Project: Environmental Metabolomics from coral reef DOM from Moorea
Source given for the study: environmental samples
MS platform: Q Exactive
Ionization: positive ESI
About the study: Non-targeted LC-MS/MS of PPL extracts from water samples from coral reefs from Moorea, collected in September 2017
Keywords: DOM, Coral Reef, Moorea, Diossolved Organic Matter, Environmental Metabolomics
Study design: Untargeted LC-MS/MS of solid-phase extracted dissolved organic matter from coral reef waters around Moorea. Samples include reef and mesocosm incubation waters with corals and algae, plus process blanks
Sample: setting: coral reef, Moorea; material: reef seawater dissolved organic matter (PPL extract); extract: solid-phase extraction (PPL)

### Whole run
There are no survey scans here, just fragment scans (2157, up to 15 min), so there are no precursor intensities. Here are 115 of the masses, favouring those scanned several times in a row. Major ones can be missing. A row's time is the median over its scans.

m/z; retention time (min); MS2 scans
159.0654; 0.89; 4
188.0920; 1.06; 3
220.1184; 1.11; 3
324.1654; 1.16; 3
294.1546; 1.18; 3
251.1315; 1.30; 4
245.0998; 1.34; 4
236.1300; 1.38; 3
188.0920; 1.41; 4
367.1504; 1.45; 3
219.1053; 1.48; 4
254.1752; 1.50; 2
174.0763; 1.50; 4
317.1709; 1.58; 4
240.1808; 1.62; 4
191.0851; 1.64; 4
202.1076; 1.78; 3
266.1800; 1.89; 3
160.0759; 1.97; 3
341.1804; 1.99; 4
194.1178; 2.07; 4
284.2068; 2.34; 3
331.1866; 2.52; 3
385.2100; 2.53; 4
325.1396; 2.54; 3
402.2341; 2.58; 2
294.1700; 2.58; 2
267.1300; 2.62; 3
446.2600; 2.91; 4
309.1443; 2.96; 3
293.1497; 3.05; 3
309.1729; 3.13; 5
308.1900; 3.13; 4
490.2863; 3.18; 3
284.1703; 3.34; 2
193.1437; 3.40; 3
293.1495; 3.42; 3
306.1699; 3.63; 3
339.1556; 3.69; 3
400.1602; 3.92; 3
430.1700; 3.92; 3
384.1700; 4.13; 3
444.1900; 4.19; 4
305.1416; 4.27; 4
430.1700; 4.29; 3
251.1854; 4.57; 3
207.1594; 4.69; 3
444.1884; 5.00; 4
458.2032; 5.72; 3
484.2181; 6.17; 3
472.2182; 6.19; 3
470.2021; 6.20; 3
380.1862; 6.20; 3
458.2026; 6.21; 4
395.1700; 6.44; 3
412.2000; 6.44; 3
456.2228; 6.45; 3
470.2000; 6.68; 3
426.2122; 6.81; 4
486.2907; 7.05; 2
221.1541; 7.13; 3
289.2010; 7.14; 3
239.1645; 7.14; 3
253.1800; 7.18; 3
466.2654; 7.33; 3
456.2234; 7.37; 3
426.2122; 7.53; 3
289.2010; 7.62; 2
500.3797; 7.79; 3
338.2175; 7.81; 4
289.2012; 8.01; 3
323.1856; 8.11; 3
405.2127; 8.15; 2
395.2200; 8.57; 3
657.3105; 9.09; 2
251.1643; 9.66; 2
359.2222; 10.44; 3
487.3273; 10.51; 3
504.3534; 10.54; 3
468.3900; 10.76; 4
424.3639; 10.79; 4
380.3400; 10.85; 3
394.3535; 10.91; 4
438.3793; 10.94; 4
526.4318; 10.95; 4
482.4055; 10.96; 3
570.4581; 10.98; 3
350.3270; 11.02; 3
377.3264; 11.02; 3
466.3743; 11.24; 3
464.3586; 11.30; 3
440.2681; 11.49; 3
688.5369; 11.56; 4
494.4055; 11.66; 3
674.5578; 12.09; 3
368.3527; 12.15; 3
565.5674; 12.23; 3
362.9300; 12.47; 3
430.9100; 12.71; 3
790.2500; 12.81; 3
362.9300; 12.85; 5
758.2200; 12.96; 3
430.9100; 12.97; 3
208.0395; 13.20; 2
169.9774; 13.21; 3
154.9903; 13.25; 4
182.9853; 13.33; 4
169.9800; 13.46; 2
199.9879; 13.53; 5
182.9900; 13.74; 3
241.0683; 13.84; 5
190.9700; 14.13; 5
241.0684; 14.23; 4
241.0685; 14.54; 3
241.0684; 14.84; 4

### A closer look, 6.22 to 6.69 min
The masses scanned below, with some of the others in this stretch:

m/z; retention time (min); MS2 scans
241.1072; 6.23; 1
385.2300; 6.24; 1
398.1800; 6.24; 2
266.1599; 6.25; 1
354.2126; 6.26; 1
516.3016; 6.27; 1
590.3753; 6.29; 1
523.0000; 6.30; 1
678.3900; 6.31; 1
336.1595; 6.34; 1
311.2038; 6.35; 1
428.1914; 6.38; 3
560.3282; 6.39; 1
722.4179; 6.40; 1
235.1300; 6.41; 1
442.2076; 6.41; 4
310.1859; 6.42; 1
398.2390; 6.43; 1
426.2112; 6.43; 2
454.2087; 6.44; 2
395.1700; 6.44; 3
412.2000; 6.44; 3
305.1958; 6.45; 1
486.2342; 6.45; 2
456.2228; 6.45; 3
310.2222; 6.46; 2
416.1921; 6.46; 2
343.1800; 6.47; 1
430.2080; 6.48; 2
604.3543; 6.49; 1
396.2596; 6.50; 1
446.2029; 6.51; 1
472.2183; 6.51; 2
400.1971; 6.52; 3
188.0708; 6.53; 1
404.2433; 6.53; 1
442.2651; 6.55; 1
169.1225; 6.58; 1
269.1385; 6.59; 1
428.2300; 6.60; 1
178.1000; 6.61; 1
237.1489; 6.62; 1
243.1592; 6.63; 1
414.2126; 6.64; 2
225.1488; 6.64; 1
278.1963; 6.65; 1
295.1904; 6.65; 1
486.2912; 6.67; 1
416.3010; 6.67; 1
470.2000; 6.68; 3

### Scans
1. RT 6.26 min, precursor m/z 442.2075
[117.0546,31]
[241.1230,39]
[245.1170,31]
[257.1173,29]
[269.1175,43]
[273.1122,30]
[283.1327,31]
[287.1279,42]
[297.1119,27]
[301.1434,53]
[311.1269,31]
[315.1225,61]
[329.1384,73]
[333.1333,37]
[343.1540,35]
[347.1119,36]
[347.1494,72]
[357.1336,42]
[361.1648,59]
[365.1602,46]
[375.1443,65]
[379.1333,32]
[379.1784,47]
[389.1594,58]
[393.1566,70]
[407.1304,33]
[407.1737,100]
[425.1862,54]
C21H32NO9+; most likely C21H28O9 as [M+NH4]+. No structure assigned. Confidence 0.97.
Assigned peaks: m/z 117.0546 C5H9O3+; m/z 241.1230 C16H17O2+; m/z 245.1170 C15H17O3+ loss of C6H15NO6; m/z 283.1327 C18H19O3+; m/z 297.1119 C18H17O4+; m/z 301.1434 C18H21O4+; m/z 315.1225 C18H19O5+; m/z 329.1384 C19H21O5+; m/z 333.1333 C18H21O6+; m/z 343.1540 C20H23O5+; m/z 347.1119 C18H19O7+; m/z 347.1494 C19H23O6+; m/z 357.1336 C20H21O6+; m/z 361.1648 C20H25O6+; m/z 365.1602 C19H25O7+ loss of C2H7NO2; m/z 375.1443 C20H23O7+; m/z 389.1594 C21H25O7+ loss of 2 H2O + NH3

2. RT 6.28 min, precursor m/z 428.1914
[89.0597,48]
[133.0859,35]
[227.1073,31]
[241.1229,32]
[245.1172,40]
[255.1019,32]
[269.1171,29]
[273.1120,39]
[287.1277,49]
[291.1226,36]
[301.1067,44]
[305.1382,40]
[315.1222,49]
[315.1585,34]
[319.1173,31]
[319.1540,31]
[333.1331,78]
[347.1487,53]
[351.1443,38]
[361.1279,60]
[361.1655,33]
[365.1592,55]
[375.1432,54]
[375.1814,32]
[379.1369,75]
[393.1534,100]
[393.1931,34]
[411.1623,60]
C20H30NO9+; most likely C20H26O9 as [M+NH4]+. No structure assigned. Confidence 0.95.
Assigned peaks: m/z 89.0597 C4H9O2+; m/z 133.0859 C6H13O3+; m/z 227.1073 C15H15O2+; m/z 245.1172 C15H17O3+ loss of C5H13NO6; m/z 269.1171 C17H17O3+; m/z 287.1277 C17H19O4+; m/z 291.1226 C16H19O5+ loss of C4H11NO4; m/z 301.1067 C17H17O5+; m/z 305.1382 C17H21O5+ loss of C3H9NO4; m/z 315.1222 C18H19O5+; m/z 315.1585 C19H23O4+; m/z 319.1173 C17H19O6+; m/z 319.1540 C18H23O5+ loss of C2H7NO4; m/z 333.1331 C18H21O6+; m/z 347.1487 C19H23O6+; m/z 351.1443 C18H23O7+ loss of C2H7NO2; m/z 361.1279 C19H21O7+; m/z 365.1592 C19H25O7+ loss of CH5NO2; m/z 375.1432 C20H23O7+ loss of 2 H2O + NH3

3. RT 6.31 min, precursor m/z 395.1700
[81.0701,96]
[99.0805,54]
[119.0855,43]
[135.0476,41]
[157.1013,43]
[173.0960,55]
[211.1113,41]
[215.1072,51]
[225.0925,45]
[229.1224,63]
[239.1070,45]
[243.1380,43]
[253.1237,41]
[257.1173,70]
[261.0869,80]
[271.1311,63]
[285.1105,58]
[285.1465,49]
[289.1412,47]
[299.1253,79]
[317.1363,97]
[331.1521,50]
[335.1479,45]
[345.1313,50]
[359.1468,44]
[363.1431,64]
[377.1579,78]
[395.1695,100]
Composition C20H27O8+; not identified further. A better scan would help confirm this.

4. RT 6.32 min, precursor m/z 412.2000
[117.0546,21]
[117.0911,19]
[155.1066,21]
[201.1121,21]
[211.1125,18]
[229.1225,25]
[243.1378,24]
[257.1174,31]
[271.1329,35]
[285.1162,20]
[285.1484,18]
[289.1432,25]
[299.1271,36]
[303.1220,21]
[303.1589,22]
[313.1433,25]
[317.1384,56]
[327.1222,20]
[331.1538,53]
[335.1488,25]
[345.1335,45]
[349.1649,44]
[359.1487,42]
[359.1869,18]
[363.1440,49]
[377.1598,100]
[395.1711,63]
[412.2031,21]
Low-mass fragments fit 155.1066 C9H15O2+, 117.0911 C6H13O2+, 117.0546 C5H9O3+.

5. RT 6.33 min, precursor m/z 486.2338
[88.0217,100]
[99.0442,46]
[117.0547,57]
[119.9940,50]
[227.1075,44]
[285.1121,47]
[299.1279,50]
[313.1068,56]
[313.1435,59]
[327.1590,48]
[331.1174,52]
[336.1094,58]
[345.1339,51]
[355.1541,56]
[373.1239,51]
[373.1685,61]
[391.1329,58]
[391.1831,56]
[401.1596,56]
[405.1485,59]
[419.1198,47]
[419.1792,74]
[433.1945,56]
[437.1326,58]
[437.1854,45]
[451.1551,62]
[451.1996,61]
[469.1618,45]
Composition C23H36NO10+; not identified further. A better scan would help confirm this. Much of the strong signal is not assigned to this ion.

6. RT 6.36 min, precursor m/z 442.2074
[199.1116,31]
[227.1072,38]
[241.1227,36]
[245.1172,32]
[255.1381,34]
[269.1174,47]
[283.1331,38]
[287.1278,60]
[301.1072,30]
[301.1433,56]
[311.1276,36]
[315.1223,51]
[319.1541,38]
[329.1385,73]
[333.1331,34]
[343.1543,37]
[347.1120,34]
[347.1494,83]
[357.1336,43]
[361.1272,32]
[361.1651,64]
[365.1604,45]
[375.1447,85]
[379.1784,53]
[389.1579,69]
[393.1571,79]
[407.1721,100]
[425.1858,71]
C21H32NO9+; most likely C21H28O9 as [M+NH4]+. No structure assigned. Confidence 0.98.
Assigned peaks: m/z 199.1116 C14H15O+; m/z 227.1072 C15H15O2+; m/z 241.1227 C16H17O2+; m/z 245.1172 C15H17O3+ loss of C6H15NO6; m/z 283.1331 C18H19O3+; m/z 301.1433 C18H21O4+; m/z 311.1276 C19H19O4+; m/z 315.1223 C18H19O5+; m/z 319.1541 C18H23O5+ loss of C3H9NO4; m/z 329.1385 C19H21O5+; m/z 333.1331 C18H21O6+; m/z 343.1543 C20H23O5+; m/z 347.1120 C18H19O7+; m/z 347.1494 C19H23O6+; m/z 357.1336 C20H21O6+; m/z 361.1651 C20H25O6+; m/z 365.1604 C19H25O7+ loss of C2H7NO2; m/z 375.1447 C20H23O7+

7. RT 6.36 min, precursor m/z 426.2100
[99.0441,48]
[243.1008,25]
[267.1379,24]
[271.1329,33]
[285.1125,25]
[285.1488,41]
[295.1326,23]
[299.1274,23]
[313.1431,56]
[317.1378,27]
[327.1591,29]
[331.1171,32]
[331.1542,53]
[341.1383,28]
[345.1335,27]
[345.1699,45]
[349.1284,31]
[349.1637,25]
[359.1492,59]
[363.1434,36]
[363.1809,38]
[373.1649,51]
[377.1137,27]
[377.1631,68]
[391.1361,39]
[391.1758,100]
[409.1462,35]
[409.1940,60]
Low-mass fragments fit 99.0441 C5H7O2+.

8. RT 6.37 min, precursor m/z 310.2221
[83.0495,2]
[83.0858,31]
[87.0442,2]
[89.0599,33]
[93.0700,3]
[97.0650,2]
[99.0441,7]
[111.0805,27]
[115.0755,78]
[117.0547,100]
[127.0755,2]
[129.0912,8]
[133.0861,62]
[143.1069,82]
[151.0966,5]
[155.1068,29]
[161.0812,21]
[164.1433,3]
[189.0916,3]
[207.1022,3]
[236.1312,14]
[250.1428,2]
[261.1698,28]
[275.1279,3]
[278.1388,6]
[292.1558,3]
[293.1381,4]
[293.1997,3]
C14H32NO6+; most likely C14H28O6 as [M+NH4]+. No structure assigned. A better scan would help confirm this. Confidence 0.86.
Assigned peaks: m/z 83.0858 C6H11+; m/z 89.0599 C4H9O2+; m/z 99.0441 C5H7O2+; m/z 111.0805 C7H11O+; m/z 115.0755 C6H11O2+; m/z 117.0547 C5H9O3+; m/z 129.0912 C7H13O2+; m/z 133.0861 C6H13O3+ loss of C8H19NO3; m/z 143.1069 C8H15O2+; m/z 151.0966 C6H15O4+ loss of C8H17NO2; m/z 155.1068 C9H15O2+; m/z 161.0812 C7H13O4+; m/z 261.1698 C13H25O5+

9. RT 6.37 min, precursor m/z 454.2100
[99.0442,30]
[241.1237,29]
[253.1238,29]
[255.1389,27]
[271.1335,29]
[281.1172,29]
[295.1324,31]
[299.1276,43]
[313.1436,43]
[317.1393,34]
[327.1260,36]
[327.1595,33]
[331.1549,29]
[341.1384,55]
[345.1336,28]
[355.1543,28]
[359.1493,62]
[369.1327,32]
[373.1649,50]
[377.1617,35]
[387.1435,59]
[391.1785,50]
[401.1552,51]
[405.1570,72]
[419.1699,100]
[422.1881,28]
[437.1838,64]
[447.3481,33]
Losses from the precursor: NH3 to 437.1838. Low-mass fragments fit 99.0442 C5H7O2+.

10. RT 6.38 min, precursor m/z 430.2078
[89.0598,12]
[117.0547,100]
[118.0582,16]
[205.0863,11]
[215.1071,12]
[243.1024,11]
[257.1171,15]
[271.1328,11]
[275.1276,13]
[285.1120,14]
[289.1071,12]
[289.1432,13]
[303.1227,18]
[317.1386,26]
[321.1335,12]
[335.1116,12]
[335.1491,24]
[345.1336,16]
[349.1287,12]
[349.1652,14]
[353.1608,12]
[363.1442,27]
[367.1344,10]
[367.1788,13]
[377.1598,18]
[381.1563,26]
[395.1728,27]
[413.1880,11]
C20H32NO9+; most likely C20H28O9 as [M+NH4]+. No structure assigned. Confidence 0.88.
Assigned peaks: m/z 89.0598 C4H9O2+; m/z 117.0547 C5H9O3+; m/z 205.0863 C12H13O3+; m/z 215.1071 C14H15O2+; m/z 271.1328 C17H19O3+; m/z 285.1120 C17H17O4+; m/z 289.1432 C17H21O4+; m/z 303.1227 C17H19O5+; m/z 317.1386 C18H21O5+; m/z 321.1335 C17H21O6+; m/z 335.1491 C18H23O6+; m/z 345.1336 C19H21O6+; m/z 349.1287 C18H21O7+; m/z 349.1652 C19H25O6+; m/z 353.1608 C18H25O7+ loss of C2H7NO2; m/z 363.1442 C19H23O7+; m/z 377.1598 C20H25O7+ loss of 2 H2O + NH3

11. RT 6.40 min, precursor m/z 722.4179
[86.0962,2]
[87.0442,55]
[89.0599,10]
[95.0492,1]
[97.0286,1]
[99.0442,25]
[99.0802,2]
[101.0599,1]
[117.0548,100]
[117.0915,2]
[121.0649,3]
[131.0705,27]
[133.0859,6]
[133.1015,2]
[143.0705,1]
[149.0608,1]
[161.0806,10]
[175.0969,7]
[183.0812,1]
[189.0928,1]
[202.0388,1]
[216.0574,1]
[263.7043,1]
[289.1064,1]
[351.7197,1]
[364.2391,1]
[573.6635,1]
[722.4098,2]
Tentatively COC(=O)CCOCCOCCOCCOCCOCCOCCOCCOCCOCCOCCOCCOCCOCC(=O)OC or a related isomer (C31H60O17, [M+NH4]+). Confidence 0.51.
Assigned peaks: m/z 87.0442 C4H7O2+; m/z 89.0599 C4H9O2+; m/z 99.0442 C5H7O2+; m/z 117.0548 C5H9O3+; m/z 131.0705 C6H11O3+; m/z 133.0859 C6H13O3+; m/z 161.0806 C7H13O4+; m/z 175.0969 C8H15O4+; m/z 722.4098 C31H64NO17+ precursor
Possible structures for C31H60O17 [M+NH4]+ (probability): 28% COC(=O)CCOCCOCCOCCOCCOCCOCCOCCOCCOCCOCCOCCOCCOCC(=O)OC; 22% COC(=O)CCOCCOCCOCCOCCOCCOCCOCCOCCOCCOCCOCCOCCOCCC(=O)O; 50% none of these

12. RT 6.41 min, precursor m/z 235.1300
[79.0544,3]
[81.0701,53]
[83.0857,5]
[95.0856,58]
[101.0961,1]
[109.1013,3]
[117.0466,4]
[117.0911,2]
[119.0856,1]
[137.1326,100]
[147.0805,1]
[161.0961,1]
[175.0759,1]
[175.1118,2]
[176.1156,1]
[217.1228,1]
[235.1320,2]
Low-mass fragments fit 137.1326 C10H17+, 95.0856 C7H11+, 83.0857 C6H11+, 81.0701 C6H9+. Candidate ion formulas, none certain: C10H23N2S2+ 0.12.

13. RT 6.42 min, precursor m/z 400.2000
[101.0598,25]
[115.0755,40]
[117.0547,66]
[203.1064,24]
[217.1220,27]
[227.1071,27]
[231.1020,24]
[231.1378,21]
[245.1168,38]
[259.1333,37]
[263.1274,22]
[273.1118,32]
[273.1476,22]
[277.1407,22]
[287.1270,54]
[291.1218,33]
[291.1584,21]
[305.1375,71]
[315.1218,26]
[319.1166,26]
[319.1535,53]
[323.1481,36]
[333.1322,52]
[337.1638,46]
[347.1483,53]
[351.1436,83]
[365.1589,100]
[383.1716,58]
Low-mass fragments fit 117.0547 C5H9O3+, 115.0755 C6H11O2+, 101.0598 C5H9O2+.

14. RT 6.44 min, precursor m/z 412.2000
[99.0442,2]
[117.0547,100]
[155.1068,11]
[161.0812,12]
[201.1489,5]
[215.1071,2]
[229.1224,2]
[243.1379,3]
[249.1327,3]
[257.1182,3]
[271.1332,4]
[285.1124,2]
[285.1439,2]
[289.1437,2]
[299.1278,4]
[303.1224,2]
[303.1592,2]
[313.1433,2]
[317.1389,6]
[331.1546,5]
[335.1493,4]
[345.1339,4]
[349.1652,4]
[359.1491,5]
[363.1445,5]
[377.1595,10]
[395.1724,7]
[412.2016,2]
Low-mass fragments fit 161.0812 C7H13O4+, 155.1068 C9H15O2+, 117.0547 C5H9O3+. Candidate ion formulas, none certain: C20H31ClN3O4+ 0.16.

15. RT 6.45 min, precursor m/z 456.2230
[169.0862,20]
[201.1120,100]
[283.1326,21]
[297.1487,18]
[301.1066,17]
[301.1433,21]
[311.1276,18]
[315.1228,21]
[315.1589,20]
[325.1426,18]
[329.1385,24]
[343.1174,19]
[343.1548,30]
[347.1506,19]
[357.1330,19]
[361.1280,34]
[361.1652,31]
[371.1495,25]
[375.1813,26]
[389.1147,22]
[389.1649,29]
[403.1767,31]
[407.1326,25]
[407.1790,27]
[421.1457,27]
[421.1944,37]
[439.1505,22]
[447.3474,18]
C22H34NO9+; most likely C22H30O9 as [M+NH4]+. No structure assigned.

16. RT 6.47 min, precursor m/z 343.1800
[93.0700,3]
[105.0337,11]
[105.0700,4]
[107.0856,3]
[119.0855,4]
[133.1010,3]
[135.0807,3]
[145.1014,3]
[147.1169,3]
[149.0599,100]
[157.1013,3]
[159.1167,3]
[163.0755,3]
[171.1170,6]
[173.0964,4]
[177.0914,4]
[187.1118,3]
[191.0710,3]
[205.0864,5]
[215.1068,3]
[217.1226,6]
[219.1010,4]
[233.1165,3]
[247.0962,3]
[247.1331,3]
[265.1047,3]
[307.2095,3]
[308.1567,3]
Low-mass fragments fit 171.1170 C13H15+. Candidate ion formulas, none certain: C15H27N4O3S+ 0.40.

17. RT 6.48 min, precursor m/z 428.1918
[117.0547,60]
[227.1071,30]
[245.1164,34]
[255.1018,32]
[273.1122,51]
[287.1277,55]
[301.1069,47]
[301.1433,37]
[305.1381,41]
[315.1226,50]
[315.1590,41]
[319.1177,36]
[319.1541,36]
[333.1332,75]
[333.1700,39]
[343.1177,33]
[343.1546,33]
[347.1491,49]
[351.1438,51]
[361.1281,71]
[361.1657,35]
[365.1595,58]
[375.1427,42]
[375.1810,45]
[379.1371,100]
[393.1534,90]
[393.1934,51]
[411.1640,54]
C20H30NO9+; most likely C20H26O9 as [M+NH4]+. No structure assigned. Confidence 0.95.
Assigned peaks: m/z 117.0547 C5H9O3+; m/z 227.1071 C15H15O2+; m/z 287.1277 C17H19O4+; m/z 301.1069 C17H17O5+; m/z 301.1433 C18H21O4+; m/z 305.1381 C17H21O5+ loss of C3H9NO4; m/z 315.1226 C18H19O5+; m/z 315.1590 C19H23O4+; m/z 319.1177 C17H19O6+; m/z 319.1541 C18H23O5+ loss of C2H7NO4; m/z 333.1332 C18H21O6+; m/z 333.1700 C19H25O5+ loss of CH5NO4; m/z 343.1177 C19H19O6+; m/z 347.1491 C19H23O6+; m/z 351.1438 C18H23O7+ loss of C2H7NO2; m/z 361.1281 C19H21O7+; m/z 365.1595 C19H25O7+ loss of CH5NO2

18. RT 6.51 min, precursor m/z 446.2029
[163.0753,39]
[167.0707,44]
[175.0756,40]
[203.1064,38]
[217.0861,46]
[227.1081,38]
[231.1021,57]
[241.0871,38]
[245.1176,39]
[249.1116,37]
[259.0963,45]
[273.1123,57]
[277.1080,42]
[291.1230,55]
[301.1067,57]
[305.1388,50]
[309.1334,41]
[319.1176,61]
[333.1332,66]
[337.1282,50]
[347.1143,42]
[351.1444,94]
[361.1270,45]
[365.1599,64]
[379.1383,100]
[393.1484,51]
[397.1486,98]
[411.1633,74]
C20H32NO10+; most likely C20H28O10 as [M+NH4]+. No structure assigned. Confidence 0.95.
Assigned peaks: m/z 163.0753 C10H11O2+; m/z 167.0707 C9H11O3+; m/z 175.0756 C11H11O2+; m/z 203.1064 C13H15O2+; m/z 217.0861 C13H13O3+; m/z 231.1021 C14H15O3+; m/z 241.0871 C15H13O3+; m/z 245.1176 C15H17O3+; m/z 249.1116 C14H17O4+ loss of C6H15NO6; m/z 301.1067 C17H17O5+; m/z 305.1388 C17H21O5+; m/z 309.1334 C16H21O6+ loss of C4H11NO4; m/z 319.1176 C17H19O6+; m/z 333.1332 C18H21O6+; m/z 337.1282 C17H21O7+; m/z 351.1444 C18H23O7+; m/z 365.1599 C19H25O7+; m/z 379.1383 C19H23O8+; m/z 397.1486 C19H25O9+

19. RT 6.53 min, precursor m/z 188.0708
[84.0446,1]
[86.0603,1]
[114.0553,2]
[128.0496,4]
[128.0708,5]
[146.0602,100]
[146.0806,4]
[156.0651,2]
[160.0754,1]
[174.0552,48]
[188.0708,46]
Composition C11H10NO2+; not identified further. Confidence 1.00.
Assigned peaks: m/z 128.0496 C9H6N+ loss of C2H4O2; m/z 146.0602 C9H8NO+ loss of C2H2O; m/z 174.0552 C10H8NO2+ loss of CH2; m/z 188.0708 C11H10NO2+ precursor

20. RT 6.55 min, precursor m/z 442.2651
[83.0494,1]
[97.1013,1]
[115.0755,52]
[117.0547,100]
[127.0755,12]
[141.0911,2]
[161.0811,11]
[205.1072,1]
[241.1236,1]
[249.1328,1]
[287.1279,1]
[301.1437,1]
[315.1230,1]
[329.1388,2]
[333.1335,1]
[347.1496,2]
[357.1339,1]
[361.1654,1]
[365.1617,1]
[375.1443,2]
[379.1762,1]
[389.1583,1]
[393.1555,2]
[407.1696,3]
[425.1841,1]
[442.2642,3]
C19H40NO10+; most likely C19H36O10 as [M+NH4]+. No structure assigned. Confidence 0.89. Likely class: Carboxylic acids and derivatives.
Assigned peaks: m/z 115.0755 C6H11O2+; m/z 117.0547 C5H9O3+; m/z 127.0755 C7H11O2+; m/z 161.0811 C7H13O4+; m/z 442.2642 C19H40NO10+ precursor

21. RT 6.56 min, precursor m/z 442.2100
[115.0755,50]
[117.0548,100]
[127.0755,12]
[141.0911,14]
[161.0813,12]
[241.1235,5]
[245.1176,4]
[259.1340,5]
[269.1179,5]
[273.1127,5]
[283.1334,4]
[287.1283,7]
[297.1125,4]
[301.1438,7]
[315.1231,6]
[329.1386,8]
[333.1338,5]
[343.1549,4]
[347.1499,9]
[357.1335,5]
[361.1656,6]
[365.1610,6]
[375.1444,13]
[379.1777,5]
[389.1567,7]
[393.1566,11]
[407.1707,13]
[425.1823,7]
Low-mass fragments fit 161.0813 C7H13O4+, 141.0911 C8H13O2+, 127.0755 C7H11O2+, 117.0548 C5H9O3+, 115.0755 C6H11O2+.

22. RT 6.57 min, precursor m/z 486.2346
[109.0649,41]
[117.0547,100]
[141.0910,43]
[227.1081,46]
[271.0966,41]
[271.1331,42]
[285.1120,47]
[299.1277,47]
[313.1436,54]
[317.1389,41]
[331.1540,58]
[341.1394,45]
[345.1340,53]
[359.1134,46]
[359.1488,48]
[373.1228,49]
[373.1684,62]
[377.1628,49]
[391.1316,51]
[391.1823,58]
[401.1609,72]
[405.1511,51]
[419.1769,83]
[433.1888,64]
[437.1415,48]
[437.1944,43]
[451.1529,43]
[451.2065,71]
Composition C23H36NO10+; not identified further. A better scan would help confirm this. Much of the strong signal is not assigned to this ion.

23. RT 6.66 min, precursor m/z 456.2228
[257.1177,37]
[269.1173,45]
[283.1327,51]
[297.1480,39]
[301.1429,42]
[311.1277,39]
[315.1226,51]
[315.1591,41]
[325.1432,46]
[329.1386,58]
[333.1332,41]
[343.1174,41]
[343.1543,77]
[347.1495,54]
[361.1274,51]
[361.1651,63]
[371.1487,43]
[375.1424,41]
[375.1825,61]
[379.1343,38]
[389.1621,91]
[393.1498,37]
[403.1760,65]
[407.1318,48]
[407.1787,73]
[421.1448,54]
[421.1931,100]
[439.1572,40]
Composition C22H34NO9+; not identified further.

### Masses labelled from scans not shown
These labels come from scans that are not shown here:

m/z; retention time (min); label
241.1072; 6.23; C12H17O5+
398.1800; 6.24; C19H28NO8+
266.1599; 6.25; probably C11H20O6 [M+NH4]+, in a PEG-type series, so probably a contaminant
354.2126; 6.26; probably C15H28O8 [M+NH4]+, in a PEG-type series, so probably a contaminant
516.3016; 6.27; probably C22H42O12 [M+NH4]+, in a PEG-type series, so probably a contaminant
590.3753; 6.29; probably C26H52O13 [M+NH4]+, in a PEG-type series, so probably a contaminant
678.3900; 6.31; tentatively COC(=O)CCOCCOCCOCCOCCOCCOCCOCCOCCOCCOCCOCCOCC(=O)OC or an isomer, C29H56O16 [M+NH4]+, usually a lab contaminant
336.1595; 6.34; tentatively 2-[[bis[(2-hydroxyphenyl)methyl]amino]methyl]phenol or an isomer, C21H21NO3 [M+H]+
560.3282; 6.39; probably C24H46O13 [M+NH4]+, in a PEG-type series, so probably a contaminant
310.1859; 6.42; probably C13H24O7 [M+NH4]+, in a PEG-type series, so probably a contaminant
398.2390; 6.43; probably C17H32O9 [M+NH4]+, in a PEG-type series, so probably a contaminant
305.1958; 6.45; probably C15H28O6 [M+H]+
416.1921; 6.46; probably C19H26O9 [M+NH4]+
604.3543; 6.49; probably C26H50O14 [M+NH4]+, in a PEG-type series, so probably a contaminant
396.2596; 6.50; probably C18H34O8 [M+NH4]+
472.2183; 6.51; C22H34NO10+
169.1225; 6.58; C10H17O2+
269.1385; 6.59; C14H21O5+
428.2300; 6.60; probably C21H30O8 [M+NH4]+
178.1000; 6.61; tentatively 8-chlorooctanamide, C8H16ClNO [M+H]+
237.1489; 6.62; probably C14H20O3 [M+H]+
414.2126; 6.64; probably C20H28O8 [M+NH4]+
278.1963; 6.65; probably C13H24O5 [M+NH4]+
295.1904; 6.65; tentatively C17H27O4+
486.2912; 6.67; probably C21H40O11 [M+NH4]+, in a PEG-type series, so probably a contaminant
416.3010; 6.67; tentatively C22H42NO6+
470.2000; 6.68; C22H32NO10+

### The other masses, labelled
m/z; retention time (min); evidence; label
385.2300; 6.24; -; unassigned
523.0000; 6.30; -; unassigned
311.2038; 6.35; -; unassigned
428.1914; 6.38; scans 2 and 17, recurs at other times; probably C20H26O9 [M+NH4]+ (perhaps background, or a peak's tail)
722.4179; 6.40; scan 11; tentatively COC(=O)CCOCCOCCOCCOCCOCCOCCOCCOCCOCCOCCOCCOCCOCC(=O)OC or an isomer, C31H60O17 [M+NH4]+, usually a lab contaminant
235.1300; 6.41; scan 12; unassigned
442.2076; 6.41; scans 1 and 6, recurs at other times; probably C21H28O9 [M+NH4]+ (perhaps background, or a peak's tail)
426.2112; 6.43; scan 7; unassigned
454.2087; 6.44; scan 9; unassigned
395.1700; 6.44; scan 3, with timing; probably [M+H-H2O]+ of the molecule that gives 430.2080 (C20H28O9)
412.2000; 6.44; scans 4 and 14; unassigned
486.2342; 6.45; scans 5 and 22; probably C23H36NO10+ (the spectrum may be mixed)
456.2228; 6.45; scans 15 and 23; probably C22H30O9 [M+NH4]+
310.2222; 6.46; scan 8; probably C14H28O6 [M+NH4]+, in a PEG-type series, so probably a contaminant
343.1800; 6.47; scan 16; unassigned
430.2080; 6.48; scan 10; probably C20H28O9 [M+NH4]+
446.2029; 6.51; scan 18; probably C20H28O10 [M+NH4]+
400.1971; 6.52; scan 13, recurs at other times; unassigned (perhaps background, or a peak's tail)
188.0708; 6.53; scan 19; C11H10NO2+
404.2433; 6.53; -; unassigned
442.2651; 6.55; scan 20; probably C19H36O10 [M+NH4]+, in a PEG-type series, so probably a contaminant
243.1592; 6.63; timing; probably [M+H-H2O]+ of the molecule that gives 278.1963 (C13H24O5)
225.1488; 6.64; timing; probably [M+H-2H2O]+ of the molecule that gives 278.1963 (C13H24O5)

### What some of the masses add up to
- At 6.48 min, 2 masses probably come from one molecule, C20H28O9: 430.2080 [M+NH4]+ and 395.1700 [M+H-H2O]+.
- At 6.65 min, 3 masses probably come from one molecule, C13H24O5: 278.1963 [M+NH4]+, 243.1592 [M+H-H2O]+ and 225.1488 [M+H-2H2O]+.